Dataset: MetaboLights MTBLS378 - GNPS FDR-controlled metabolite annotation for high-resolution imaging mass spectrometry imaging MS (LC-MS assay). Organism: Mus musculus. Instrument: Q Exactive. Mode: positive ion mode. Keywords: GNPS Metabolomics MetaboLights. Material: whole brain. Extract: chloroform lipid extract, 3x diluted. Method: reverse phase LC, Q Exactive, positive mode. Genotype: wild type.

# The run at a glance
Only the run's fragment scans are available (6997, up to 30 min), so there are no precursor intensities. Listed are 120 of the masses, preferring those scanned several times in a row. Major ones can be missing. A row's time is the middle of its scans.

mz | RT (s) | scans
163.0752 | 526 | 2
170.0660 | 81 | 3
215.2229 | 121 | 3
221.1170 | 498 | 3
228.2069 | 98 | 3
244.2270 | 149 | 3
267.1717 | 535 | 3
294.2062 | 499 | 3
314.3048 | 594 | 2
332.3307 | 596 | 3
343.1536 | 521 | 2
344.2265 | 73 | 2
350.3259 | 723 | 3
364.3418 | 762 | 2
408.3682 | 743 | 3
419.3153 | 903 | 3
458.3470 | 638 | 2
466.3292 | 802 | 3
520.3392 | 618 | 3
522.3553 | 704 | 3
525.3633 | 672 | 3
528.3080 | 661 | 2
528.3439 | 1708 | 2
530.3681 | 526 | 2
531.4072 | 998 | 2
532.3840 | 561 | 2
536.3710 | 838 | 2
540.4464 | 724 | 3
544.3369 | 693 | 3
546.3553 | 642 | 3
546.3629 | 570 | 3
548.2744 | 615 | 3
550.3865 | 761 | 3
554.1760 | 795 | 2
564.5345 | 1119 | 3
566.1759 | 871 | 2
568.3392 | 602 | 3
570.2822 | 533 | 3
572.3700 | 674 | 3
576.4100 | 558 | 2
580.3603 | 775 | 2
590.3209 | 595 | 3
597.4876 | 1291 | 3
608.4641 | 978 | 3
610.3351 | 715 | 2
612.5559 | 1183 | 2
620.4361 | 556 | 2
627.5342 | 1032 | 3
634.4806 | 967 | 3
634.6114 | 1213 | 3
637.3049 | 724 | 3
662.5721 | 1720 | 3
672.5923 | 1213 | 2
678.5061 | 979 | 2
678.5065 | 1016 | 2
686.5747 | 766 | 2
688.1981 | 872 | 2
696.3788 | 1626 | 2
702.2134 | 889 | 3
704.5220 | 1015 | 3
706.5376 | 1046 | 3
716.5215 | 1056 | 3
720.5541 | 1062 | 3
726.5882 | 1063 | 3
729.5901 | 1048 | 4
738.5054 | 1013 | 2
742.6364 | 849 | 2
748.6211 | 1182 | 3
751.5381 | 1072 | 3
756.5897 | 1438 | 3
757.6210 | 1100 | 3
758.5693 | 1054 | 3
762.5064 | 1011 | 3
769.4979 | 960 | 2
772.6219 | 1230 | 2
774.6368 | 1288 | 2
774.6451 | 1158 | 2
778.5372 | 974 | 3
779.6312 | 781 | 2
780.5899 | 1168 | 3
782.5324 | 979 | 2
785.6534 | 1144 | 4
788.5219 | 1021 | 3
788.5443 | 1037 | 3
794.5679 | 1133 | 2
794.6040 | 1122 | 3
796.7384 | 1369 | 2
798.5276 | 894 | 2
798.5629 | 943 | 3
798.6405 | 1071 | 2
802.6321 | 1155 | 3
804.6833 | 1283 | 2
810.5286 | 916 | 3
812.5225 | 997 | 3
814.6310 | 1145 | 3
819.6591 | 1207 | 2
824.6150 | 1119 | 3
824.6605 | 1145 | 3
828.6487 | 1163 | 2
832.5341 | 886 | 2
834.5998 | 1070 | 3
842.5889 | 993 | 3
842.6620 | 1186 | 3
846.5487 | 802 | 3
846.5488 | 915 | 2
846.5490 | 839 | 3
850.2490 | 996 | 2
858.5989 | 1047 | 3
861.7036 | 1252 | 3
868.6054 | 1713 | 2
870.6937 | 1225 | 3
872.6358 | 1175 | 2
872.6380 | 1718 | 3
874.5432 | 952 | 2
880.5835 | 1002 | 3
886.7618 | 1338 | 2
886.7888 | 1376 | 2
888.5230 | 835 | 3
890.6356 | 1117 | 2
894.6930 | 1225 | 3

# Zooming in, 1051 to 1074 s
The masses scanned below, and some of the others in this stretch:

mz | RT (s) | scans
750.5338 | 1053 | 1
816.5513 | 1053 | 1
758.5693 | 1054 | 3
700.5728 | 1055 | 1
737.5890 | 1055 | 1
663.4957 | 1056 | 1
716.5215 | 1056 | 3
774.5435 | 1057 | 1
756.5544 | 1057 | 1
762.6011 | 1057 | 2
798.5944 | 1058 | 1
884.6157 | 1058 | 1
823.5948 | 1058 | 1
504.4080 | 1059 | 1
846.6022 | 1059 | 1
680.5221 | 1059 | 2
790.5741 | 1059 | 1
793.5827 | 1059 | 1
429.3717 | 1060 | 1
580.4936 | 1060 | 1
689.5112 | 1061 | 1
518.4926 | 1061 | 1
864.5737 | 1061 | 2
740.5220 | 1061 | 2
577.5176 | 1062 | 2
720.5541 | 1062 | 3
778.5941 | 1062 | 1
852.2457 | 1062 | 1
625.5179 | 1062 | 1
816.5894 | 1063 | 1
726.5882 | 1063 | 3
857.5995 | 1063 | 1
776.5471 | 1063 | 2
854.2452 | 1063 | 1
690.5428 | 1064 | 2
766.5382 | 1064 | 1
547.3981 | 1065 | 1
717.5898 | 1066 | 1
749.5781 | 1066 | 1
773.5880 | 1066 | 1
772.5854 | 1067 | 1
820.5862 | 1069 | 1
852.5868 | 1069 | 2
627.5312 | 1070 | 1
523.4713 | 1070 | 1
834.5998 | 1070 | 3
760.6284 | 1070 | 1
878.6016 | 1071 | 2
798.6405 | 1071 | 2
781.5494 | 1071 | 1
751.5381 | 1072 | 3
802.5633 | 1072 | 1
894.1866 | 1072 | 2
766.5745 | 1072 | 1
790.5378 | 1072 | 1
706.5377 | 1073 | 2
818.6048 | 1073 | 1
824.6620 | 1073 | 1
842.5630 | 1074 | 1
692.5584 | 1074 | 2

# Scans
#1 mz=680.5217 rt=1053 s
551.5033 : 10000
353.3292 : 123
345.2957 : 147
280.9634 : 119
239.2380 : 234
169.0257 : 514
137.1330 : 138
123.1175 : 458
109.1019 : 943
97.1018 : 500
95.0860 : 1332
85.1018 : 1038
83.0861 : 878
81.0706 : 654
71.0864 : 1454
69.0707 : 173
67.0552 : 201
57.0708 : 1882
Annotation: [M+NH4]+ of C36H71O8P; a weak lead is CCCCCCCCCCCCCCCC(=O)OCC(COP(=O)(O)OC)OC(=O)CCCCCCCCCCCCCCC or something close to it.
Peak assignments: 551.5033 = C35H67O4+; 123.1175 = C9H15+; 109.1019 = C8H13+; 97.1018 = C7H13+; 95.0860 = C7H11+; 85.1018 = C6H13+; 83.0861 = C6H11+; 81.0706 = C6H9+; 71.0864 = C5H11+; 57.0708 = C4H9+

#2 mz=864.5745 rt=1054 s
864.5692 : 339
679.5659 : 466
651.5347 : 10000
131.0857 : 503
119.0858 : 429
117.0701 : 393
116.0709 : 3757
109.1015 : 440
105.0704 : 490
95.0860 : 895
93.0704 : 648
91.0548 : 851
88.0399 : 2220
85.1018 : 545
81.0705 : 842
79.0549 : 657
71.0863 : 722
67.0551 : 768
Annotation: Likely formula C48H82NO10P ([M+H]+, ion C48H83NO10P+).
Peak assignments: 864.5692 = C48H83NO10P+ (precursor); 131.0857 = C10H11+; 119.0858 = C9H11+; 116.0709 = C5H10NO2+; 109.1015 = C8H13+; 105.0704 = C8H9+; 95.0860 = C7H11+; 93.0704 = C7H9+; 91.0548 = C7H7+; 88.0399 = C3H6NO2+; 85.1018 = C6H13+; 81.0705 = C6H9+; 79.0549 = C6H7+; 71.0863 = C5H11+; 67.0551 = C5H7+

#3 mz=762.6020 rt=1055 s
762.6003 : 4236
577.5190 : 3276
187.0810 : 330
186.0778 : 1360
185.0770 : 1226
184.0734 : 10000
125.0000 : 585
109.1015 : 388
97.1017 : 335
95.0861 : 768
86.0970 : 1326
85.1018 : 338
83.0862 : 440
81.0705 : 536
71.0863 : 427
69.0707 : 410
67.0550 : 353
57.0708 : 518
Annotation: phosphatidylcholine; PC 34:0; C42H84NO8P; [M+H]+.
Peak assignments: 762.6003 = C42H85NO8P+ (precursor); 577.5190 = C37H69O4+; 125.0000 = C2H6O4P+; 95.0861 = C7H11+; 86.0970 = C5H12N+; 83.0862 = C6H11+; 81.0705 = C6H9+; 71.0863 = C5H11+; 69.0707 = C5H9+; 57.0708 = C4H9+

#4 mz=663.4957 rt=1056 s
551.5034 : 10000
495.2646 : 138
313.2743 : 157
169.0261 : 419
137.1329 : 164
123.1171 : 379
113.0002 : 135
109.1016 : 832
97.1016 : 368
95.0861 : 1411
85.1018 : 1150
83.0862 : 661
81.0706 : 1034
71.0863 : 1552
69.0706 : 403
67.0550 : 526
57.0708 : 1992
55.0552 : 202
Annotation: Appears at about the same time as scan 1, and together they fit one molecule, C36H71O8P, as [M+NH4]+ there and [M+H]+ here. Likely CCCCCCCCCCCCCCCC(=O)OCC(COP(=O)(O)OC)OC(=O)CCCCCCCCCCCCCCC or a close isomer (C36H71O8P, [M+H]+).
Peak assignments: 551.5034 = C35H67O4+ (CH5O4P lost); 169.0261 = C4H10O5P+; 109.1016 = C8H13+; 95.0861 = C7H11+; 85.1018 = C6H13+; 83.0862 = C6H11+; 81.0706 = C6H9+; 71.0863 = C5H11+; 69.0706 = C5H9+; 67.0550 = C5H7+; 57.0708 = C4H9+

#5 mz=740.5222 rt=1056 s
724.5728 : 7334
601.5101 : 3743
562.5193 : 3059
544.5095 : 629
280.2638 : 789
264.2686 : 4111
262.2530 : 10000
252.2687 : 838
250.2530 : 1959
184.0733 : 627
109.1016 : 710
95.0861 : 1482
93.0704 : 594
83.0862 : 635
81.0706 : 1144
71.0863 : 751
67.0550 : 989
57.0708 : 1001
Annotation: Tentative composition C41H75NO8P+.
Peak assignments: 601.5101 = C38H67NO4+•; 562.5193 = C36H68NO3+ (C5H7O5P lost); 544.5095 = C36H66NO2+ (C5H9O6P lost); 280.2638 = C18H34NO+; 264.2686 = C18H34N+; 262.2530 = C18H32N+; 252.2687 = C17H34N+; 250.2530 = C17H32N+; 109.1016 = C8H13+; 95.0861 = C7H11+; 93.0704 = C7H9+; 83.0862 = C6H11+; 81.0706 = C6H9+; 71.0863 = C5H11+; 67.0550 = C5H7+; 57.0708 = C4H9+

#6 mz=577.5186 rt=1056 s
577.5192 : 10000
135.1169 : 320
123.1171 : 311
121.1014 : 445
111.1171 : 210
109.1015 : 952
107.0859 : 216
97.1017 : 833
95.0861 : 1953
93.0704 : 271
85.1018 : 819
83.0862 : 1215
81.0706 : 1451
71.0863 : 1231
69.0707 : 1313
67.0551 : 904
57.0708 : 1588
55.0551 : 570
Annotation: Ion formula C37H69O4+; adduct and structure open.
Peak assignments: 577.5192 = C37H69O4+ (precursor); 135.1169 = C10H15+; 123.1171 = C9H15+; 121.1014 = C9H13+; 111.1171 = C8H15+; 109.1015 = C8H13+; 107.0859 = C8H11+; 97.1017 = C7H13+; 95.0861 = C7H11+; 93.0704 = C7H9+; 85.1018 = C6H13+; 83.0862 = C6H11+; 81.0706 = C6H9+; 71.0863 = C5H11+; 69.0707 = C5H9+; 67.0551 = C5H7+; 57.0708 = C4H9+; 55.0551 = C4H7+

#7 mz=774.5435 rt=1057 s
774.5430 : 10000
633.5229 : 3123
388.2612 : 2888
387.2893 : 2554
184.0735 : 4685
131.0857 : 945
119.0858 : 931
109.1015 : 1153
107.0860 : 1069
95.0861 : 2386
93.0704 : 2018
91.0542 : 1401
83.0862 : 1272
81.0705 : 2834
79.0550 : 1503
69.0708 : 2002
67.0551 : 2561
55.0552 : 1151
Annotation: Ion formula C45H77NO7P+; adduct and structure open. Likely class: Glycerophospholipids.
Peak assignments: 774.5430 = C45H77NO7P+ (precursor); 388.2612 = C20H39NO4P+; 387.2893 = C25H39O3+; 131.0857 = C10H11+; 119.0858 = C9H11+; 109.1015 = C8H13+; 107.0860 = C8H11+; 95.0861 = C7H11+; 93.0704 = C7H9+; 91.0542 = C7H7+; 83.0862 = C6H11+; 81.0705 = C6H9+; 79.0550 = C6H7+; 69.0708 = C5H9+; 67.0551 = C5H7+; 55.0552 = C4H7+

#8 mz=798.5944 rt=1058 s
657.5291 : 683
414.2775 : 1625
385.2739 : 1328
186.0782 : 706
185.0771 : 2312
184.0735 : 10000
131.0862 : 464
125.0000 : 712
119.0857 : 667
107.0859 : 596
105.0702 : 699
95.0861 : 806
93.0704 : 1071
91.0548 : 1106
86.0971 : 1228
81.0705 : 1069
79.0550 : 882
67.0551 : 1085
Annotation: Tentative composition C45H83NO8P+.

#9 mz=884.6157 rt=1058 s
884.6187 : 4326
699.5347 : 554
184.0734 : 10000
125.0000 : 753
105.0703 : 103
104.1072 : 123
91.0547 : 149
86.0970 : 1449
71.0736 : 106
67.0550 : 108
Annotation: Level 3: PC 44:9 | C52H86NO8P | [M+H]+.
Peak assignments: 884.6187 = C52H87NO8P+ (precursor); 125.0000 = C2H6O4P+; 86.0970 = C5H12N+

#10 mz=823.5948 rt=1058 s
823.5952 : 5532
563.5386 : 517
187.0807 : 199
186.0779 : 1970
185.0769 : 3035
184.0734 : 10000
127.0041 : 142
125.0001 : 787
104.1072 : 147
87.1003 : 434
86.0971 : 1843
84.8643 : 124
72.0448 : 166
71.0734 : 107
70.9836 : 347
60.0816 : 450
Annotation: Probably PC 38:6, C46H80NO8P, as [M+NH4]+.
Peak assignments: 823.5952 = C46H84N2O8P+ (precursor); 125.0001 = C2H6O4P+; 86.0971 = C5H12N+; 60.0816 = C3H10N+

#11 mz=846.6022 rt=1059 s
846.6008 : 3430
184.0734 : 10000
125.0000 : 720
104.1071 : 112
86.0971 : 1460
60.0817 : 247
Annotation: Tentative composition C49H85NO8P+.
Peak assignments: 846.6008 = C49H85NO8P+ (precursor); 125.0000 = C2H6O4P+; 86.0971 = C5H12N+

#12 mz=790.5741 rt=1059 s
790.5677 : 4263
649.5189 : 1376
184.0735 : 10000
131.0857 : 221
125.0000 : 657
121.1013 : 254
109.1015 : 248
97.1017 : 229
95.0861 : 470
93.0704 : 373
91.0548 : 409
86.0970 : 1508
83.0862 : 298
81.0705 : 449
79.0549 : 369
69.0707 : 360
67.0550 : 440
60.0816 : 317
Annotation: ether phosphatidylcholine; PC O-38:7; C46H80NO7P; [M+H]+. Only the total of carbons and double bonds is known.
Peak assignments: 125.0000 = C2H6O4P+; 95.0861 = C7H11+; 91.0548 = C7H7+; 86.0970 = C5H12N+; 81.0705 = C6H9+; 67.0550 = C5H7+

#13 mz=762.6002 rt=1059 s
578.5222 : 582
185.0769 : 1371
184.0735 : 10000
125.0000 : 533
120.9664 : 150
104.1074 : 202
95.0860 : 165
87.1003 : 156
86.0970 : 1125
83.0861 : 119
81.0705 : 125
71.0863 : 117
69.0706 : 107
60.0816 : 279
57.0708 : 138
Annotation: Lipid: PC 34:0 (C42H84NO8P, [M+H]+). Only the total of carbons and double bonds is known.
Peak assignments: 125.0000 = C2H6O4P+; 86.0970 = C5H12N+

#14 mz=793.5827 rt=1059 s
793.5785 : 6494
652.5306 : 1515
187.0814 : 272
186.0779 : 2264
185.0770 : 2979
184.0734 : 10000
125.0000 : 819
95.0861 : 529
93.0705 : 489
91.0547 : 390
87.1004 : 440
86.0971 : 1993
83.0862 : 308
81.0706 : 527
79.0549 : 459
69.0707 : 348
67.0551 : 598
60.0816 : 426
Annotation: Fragments with one fitting formula: 95.0861 C7H11+, 86.0971 C5H12N+, 81.0706 C6H9+, 67.0551 C5H7+.

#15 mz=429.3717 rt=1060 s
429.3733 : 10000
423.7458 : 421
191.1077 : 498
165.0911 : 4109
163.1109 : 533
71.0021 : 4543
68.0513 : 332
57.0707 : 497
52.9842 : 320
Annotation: Tentative composition C29H49O2+. The call may need more than this one scan.
Ranked candidates for C29H48O2 [M+H]+: 22% CCC(CCC(C)C1CCC2C3C(=O)C=C4CC(O)CCC4(C)C3CCC12C)C(C)C; 3% Stigmastane-3,6-dione, CCC(CCC(C)C1CCC2C3CC(=O)C4CC(=O)CCC4(C)C3CCC12C)C(C)C; 3% CCC(CCC(C)C1CCC2C3C(C=O)=C4CC(O)CCC4(C)C3CCC12C)C(C)C; 72% none of these
Peak assignments: 429.3733 = C29H49O2+ (precursor); 191.1077 = C12H15O2+; 165.0911 = C10H13O2+; 57.0707 = C4H9+

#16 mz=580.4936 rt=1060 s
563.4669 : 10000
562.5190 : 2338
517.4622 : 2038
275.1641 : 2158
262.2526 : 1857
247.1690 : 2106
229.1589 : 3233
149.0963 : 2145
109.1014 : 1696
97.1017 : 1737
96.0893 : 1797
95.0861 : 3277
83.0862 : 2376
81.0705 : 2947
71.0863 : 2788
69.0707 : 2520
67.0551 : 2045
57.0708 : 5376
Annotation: Tentative composition C35H66NO5+.
Peak assignments: 563.4669 = C35H63O5+ (NH3 lost); 517.4622 = C34H61O3+ (CH5NO2 lost); 229.1589 = C16H21O+; 149.0963 = C10H13O+; 109.1014 = C8H13+; 97.1017 = C7H13+; 95.0861 = C7H11+; 83.0862 = C6H11+; 81.0705 = C6H9+; 71.0863 = C5H11+; 69.0707 = C5H9+; 67.0551 = C5H7+; 57.0708 = C4H9+

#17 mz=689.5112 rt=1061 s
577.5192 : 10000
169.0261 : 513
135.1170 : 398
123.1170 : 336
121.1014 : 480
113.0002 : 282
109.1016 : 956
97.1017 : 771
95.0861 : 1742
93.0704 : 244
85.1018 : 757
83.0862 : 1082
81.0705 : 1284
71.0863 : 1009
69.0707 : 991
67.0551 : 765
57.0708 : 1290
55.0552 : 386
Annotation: Likely formula C38H73O8P ([M+H]+, ion C38H74O8P+). Likely class: Glycerophospholipids.
Peak assignments: 577.5192 = C37H69O4+ (CH5O4P lost); 169.0261 = C4H10O5P+; 121.1014 = C9H13+; 109.1016 = C8H13+; 97.1017 = C7H13+; 95.0861 = C7H11+; 85.1018 = C6H13+; 83.0862 = C6H11+; 81.0705 = C6H9+; 71.0863 = C5H11+; 69.0707 = C5H9+; 67.0551 = C5H7+; 57.0708 = C4H9+

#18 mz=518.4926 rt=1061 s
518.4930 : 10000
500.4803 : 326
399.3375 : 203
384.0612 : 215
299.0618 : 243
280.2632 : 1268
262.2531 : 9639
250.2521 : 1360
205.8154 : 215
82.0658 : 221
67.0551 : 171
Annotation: Likely formula C34H65NO3 ([M+H-H2O]+, ion C34H64NO2+).
Peak assignments: 518.4930 = C34H64NO2+ (precursor); 262.2531 = C18H32N+

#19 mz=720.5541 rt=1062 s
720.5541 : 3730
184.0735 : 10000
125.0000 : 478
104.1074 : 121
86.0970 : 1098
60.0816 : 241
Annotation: Fragments are those of a phosphatidylcholine. Mass fits PC 31:0, C39H78NO8P, as [M+H]+.
Peak assignments: 720.5541 = C39H79NO8P+ (precursor); 125.0000 = C2H6O4P+; 86.0970 = C5H12N+

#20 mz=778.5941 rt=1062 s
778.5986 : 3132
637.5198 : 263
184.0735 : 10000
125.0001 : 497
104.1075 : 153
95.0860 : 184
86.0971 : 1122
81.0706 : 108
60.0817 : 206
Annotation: Likely formula C42H85NO9P ([M]+, ion C42H85NO9P+). Likely class: Glycerophospholipids.
Peak assignments: 778.5986 = C42H85NO9P+ (precursor); 125.0001 = C2H6O4P+; 86.0971 = C5H12N+

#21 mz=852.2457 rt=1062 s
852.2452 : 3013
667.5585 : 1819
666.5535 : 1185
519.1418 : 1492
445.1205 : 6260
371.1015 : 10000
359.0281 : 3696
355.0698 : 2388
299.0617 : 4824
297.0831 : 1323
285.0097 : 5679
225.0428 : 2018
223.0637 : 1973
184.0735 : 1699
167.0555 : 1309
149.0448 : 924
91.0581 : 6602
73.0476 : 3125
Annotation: Likely siloxane background ion. This scan alone may not settle the call.

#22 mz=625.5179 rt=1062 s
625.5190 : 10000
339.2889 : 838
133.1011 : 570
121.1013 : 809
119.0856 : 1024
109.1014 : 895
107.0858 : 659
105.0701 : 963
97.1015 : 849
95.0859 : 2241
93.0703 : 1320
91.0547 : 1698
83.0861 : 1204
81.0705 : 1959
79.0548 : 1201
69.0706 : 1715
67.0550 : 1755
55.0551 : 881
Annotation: Likely formula C41H70O5 ([M+H-H2O]+, ion C41H69O4+).
Peak assignments: 625.5190 = C41H69O4+ (precursor); 133.1011 = C10H13+; 121.1013 = C9H13+; 119.0856 = C9H11+; 109.1014 = C8H13+; 107.0858 = C8H11+; 105.0701 = C8H9+; 97.1015 = C7H13+; 95.0859 = C7H11+; 93.0703 = C7H9+; 91.0547 = C7H7+; 83.0861 = C6H11+; 81.0705 = C6H9+; 79.0548 = C6H7+; 69.0706 = C5H9+; 67.0550 = C5H7+; 55.0551 = C4H7+

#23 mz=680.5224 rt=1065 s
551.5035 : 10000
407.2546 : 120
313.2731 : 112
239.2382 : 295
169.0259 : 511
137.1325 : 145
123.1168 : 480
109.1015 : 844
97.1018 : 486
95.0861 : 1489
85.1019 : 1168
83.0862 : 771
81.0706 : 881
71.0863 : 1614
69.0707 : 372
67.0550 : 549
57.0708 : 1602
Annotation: Appears at about the same time as scan 4, and the two masses fit one molecule, C36H71O8P, as [M+H]+ there and [M+NH4]+ here. [M+NH4]+ of C36H71O8P; a weak lead is CCCCCCCCCCCCCCCC(=O)OCC(COP(=O)(O)OC)OC(=O)CCCCCCCCCCCCCCC or something close to it.
Peak assignments: 551.5035 = C35H67O4+; 169.0259 = C4H10O5P+; 123.1168 = C9H15+; 109.1015 = C8H13+; 97.1018 = C7H13+; 95.0861 = C7H11+; 85.1019 = C6H13+; 83.0862 = C6H11+; 81.0706 = C6H9+; 71.0863 = C5H11+; 67.0550 = C5H7+; 57.0708 = C4H9+

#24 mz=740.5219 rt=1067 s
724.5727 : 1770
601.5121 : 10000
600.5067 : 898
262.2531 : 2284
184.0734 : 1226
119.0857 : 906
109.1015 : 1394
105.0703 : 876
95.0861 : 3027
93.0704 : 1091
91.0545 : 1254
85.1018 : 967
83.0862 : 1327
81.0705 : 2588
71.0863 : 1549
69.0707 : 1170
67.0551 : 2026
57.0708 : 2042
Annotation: Ion formula C41H75NO8P+; adduct and structure open.
Peak assignments: 262.2531 = C18H32N+; 119.0857 = C9H11+; 109.1015 = C8H13+; 105.0703 = C8H9+; 95.0861 = C7H11+; 93.0704 = C7H9+; 91.0545 = C7H7+; 85.1018 = C6H13+; 83.0862 = C6H11+; 81.0705 = C6H9+; 71.0863 = C5H11+; 69.0707 = C5H9+; 67.0551 = C5H7+; 57.0708 = C4H9+

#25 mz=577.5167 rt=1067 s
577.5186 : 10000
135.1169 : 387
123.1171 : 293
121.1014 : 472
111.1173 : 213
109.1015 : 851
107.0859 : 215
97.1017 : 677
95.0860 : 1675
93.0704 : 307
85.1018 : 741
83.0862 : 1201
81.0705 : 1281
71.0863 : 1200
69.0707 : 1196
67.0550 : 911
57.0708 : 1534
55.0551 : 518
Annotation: Ion formula C37H69O4+; adduct and structure open. Likely class: Glycerolipids.
Peak assignments: 577.5186 = C37H69O4+ (precursor); 135.1169 = C10H15+; 123.1171 = C9H15+; 121.1014 = C9H13+; 111.1173 = C8H15+; 109.1015 = C8H13+; 107.0859 = C8H11+; 97.1017 = C7H13+; 95.0860 = C7H11+; 93.0704 = C7H9+; 85.1018 = C6H13+; 83.0862 = C6H11+; 81.0705 = C6H9+; 71.0863 = C5H11+; 69.0707 = C5H9+; 67.0550 = C5H7+; 57.0708 = C4H9+; 55.0551 = C4H7+

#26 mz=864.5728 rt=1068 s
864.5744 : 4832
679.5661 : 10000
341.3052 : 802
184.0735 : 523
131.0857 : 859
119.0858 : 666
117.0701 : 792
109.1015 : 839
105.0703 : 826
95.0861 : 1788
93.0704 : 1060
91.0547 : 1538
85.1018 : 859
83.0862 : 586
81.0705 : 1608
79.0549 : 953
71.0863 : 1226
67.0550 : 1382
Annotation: PS 42:6, C48H82NO10P, [M+H]+; phosphatidylserine by its class-specific fragments.
Peak assignments: 864.5744 = C48H83NO10P+ (precursor); 341.3052 = C21H41O3+; 131.0857 = C10H11+; 119.0858 = C9H11+; 117.0701 = C9H9+; 109.1015 = C8H13+; 105.0703 = C8H9+; 95.0861 = C7H11+; 93.0704 = C7H9+; 91.0547 = C7H7+; 85.1018 = C6H13+; 83.0862 = C6H11+; 81.0705 = C6H9+; 79.0549 = C6H7+; 71.0863 = C5H11+; 67.0550 = C5H7+

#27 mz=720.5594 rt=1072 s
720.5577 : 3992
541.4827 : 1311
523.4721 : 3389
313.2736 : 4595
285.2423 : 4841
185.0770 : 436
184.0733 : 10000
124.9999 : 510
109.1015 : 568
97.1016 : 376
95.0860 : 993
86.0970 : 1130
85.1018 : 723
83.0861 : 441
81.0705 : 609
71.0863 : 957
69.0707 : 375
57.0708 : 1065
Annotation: The ion is best explained as C39H78NO10+.
Peak assignments: 720.5577 = C39H78NO10+ (precursor); 541.4827 = C33H65O5+ (C6H13NO5 lost); 523.4721 = C33H63O4+ (C6H15NO6 lost); 109.1015 = C8H13+; 95.0860 = C7H11+; 86.0970 = C5H12N+; 85.1018 = C6H13+; 83.0861 = C6H11+; 81.0705 = C6H9+; 71.0863 = C5H11+; 57.0708 = C4H9+

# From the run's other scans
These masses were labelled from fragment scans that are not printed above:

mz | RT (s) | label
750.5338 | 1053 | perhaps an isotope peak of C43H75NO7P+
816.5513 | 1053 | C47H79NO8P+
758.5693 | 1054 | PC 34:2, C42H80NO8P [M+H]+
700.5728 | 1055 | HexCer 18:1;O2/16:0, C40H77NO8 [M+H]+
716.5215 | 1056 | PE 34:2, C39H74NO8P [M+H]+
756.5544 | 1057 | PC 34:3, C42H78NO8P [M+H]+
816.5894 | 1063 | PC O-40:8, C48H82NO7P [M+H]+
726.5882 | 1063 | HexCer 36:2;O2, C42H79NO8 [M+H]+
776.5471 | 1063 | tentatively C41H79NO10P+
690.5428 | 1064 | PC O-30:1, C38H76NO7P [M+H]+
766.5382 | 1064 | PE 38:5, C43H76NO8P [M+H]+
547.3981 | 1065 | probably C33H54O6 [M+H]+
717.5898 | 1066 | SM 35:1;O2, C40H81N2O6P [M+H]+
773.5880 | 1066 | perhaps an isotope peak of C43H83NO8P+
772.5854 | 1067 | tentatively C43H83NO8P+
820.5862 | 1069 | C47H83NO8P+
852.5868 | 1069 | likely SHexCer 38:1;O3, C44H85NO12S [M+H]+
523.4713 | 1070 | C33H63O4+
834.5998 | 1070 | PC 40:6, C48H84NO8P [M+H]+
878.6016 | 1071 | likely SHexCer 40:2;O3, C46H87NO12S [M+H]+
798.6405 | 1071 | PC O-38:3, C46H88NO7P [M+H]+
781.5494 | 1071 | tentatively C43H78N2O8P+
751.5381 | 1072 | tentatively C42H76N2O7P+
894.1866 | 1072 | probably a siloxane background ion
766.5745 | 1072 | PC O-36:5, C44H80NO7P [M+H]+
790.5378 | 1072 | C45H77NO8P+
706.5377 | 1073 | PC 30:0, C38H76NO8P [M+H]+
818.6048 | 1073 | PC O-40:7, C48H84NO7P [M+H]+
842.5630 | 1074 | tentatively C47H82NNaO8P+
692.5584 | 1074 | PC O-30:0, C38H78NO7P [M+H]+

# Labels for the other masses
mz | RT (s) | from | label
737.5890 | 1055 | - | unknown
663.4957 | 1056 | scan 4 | likely CCCCCCCCCCCCCCCC(=O)OCC(COP(=O)(O)OC)OC(=O)CCCCCCCCCCCCCCC or an isomer, C36H71O8P [M+H]+
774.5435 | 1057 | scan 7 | C45H77NO7P+
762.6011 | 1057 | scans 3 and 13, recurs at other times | PC 34:0, C42H84NO8P [M+H]+ (perhaps background, or a peak's tail)
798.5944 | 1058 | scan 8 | perhaps an isotope peak of C45H83NO8P+
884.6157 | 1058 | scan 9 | PC 44:9, C52H86NO8P [M+H]+
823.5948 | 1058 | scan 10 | likely PC 38:6, C46H80NO8P [M+NH4]+
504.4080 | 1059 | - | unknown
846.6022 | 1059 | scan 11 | tentatively C49H85NO8P+
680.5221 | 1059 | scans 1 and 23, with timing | probably [M+NH4]+ of the molecule that gives 663.4957 (C36H71O8P)
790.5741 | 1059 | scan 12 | PC O-38:7, C46H80NO7P [M+H]+
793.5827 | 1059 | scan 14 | unknown
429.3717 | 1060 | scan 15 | tentatively C29H49O2+
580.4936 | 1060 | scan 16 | tentatively C35H66NO5+
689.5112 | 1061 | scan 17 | probably C38H73O8P [M+H]+
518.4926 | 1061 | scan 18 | probably C34H65NO3 [M+H-H2O]+
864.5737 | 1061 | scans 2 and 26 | PS 42:6, C48H82NO10P [M+H]+
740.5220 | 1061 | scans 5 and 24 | tentatively C41H75NO8P+
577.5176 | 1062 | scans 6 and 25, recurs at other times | C37H69O4+ (perhaps background, or a peak's tail)
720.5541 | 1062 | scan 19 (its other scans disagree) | PC 31:0, C39H78NO8P [M+H]+
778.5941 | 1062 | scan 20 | probably C42H85NO9P [M]+
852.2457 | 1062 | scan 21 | probably a siloxane background ion
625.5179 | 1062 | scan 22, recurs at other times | probably C41H70O5 [M+H-H2O]+ (perhaps background, or a peak's tail)
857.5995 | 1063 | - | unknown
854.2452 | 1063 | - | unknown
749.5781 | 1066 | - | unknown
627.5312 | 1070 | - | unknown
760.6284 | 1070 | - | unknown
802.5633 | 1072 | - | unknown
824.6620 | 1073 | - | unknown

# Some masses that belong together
- At 1056 s, 2 masses probably come from one molecule, likely CCCCCCCCCCCCCCCC(=O)OCC(COP(=O)(O)OC)OC(=O)CCCCCCCCCCCCCCC or an isomer (C36H71O8P): 663.4957 [M+H]+ and 680.5221 [M+NH4]+.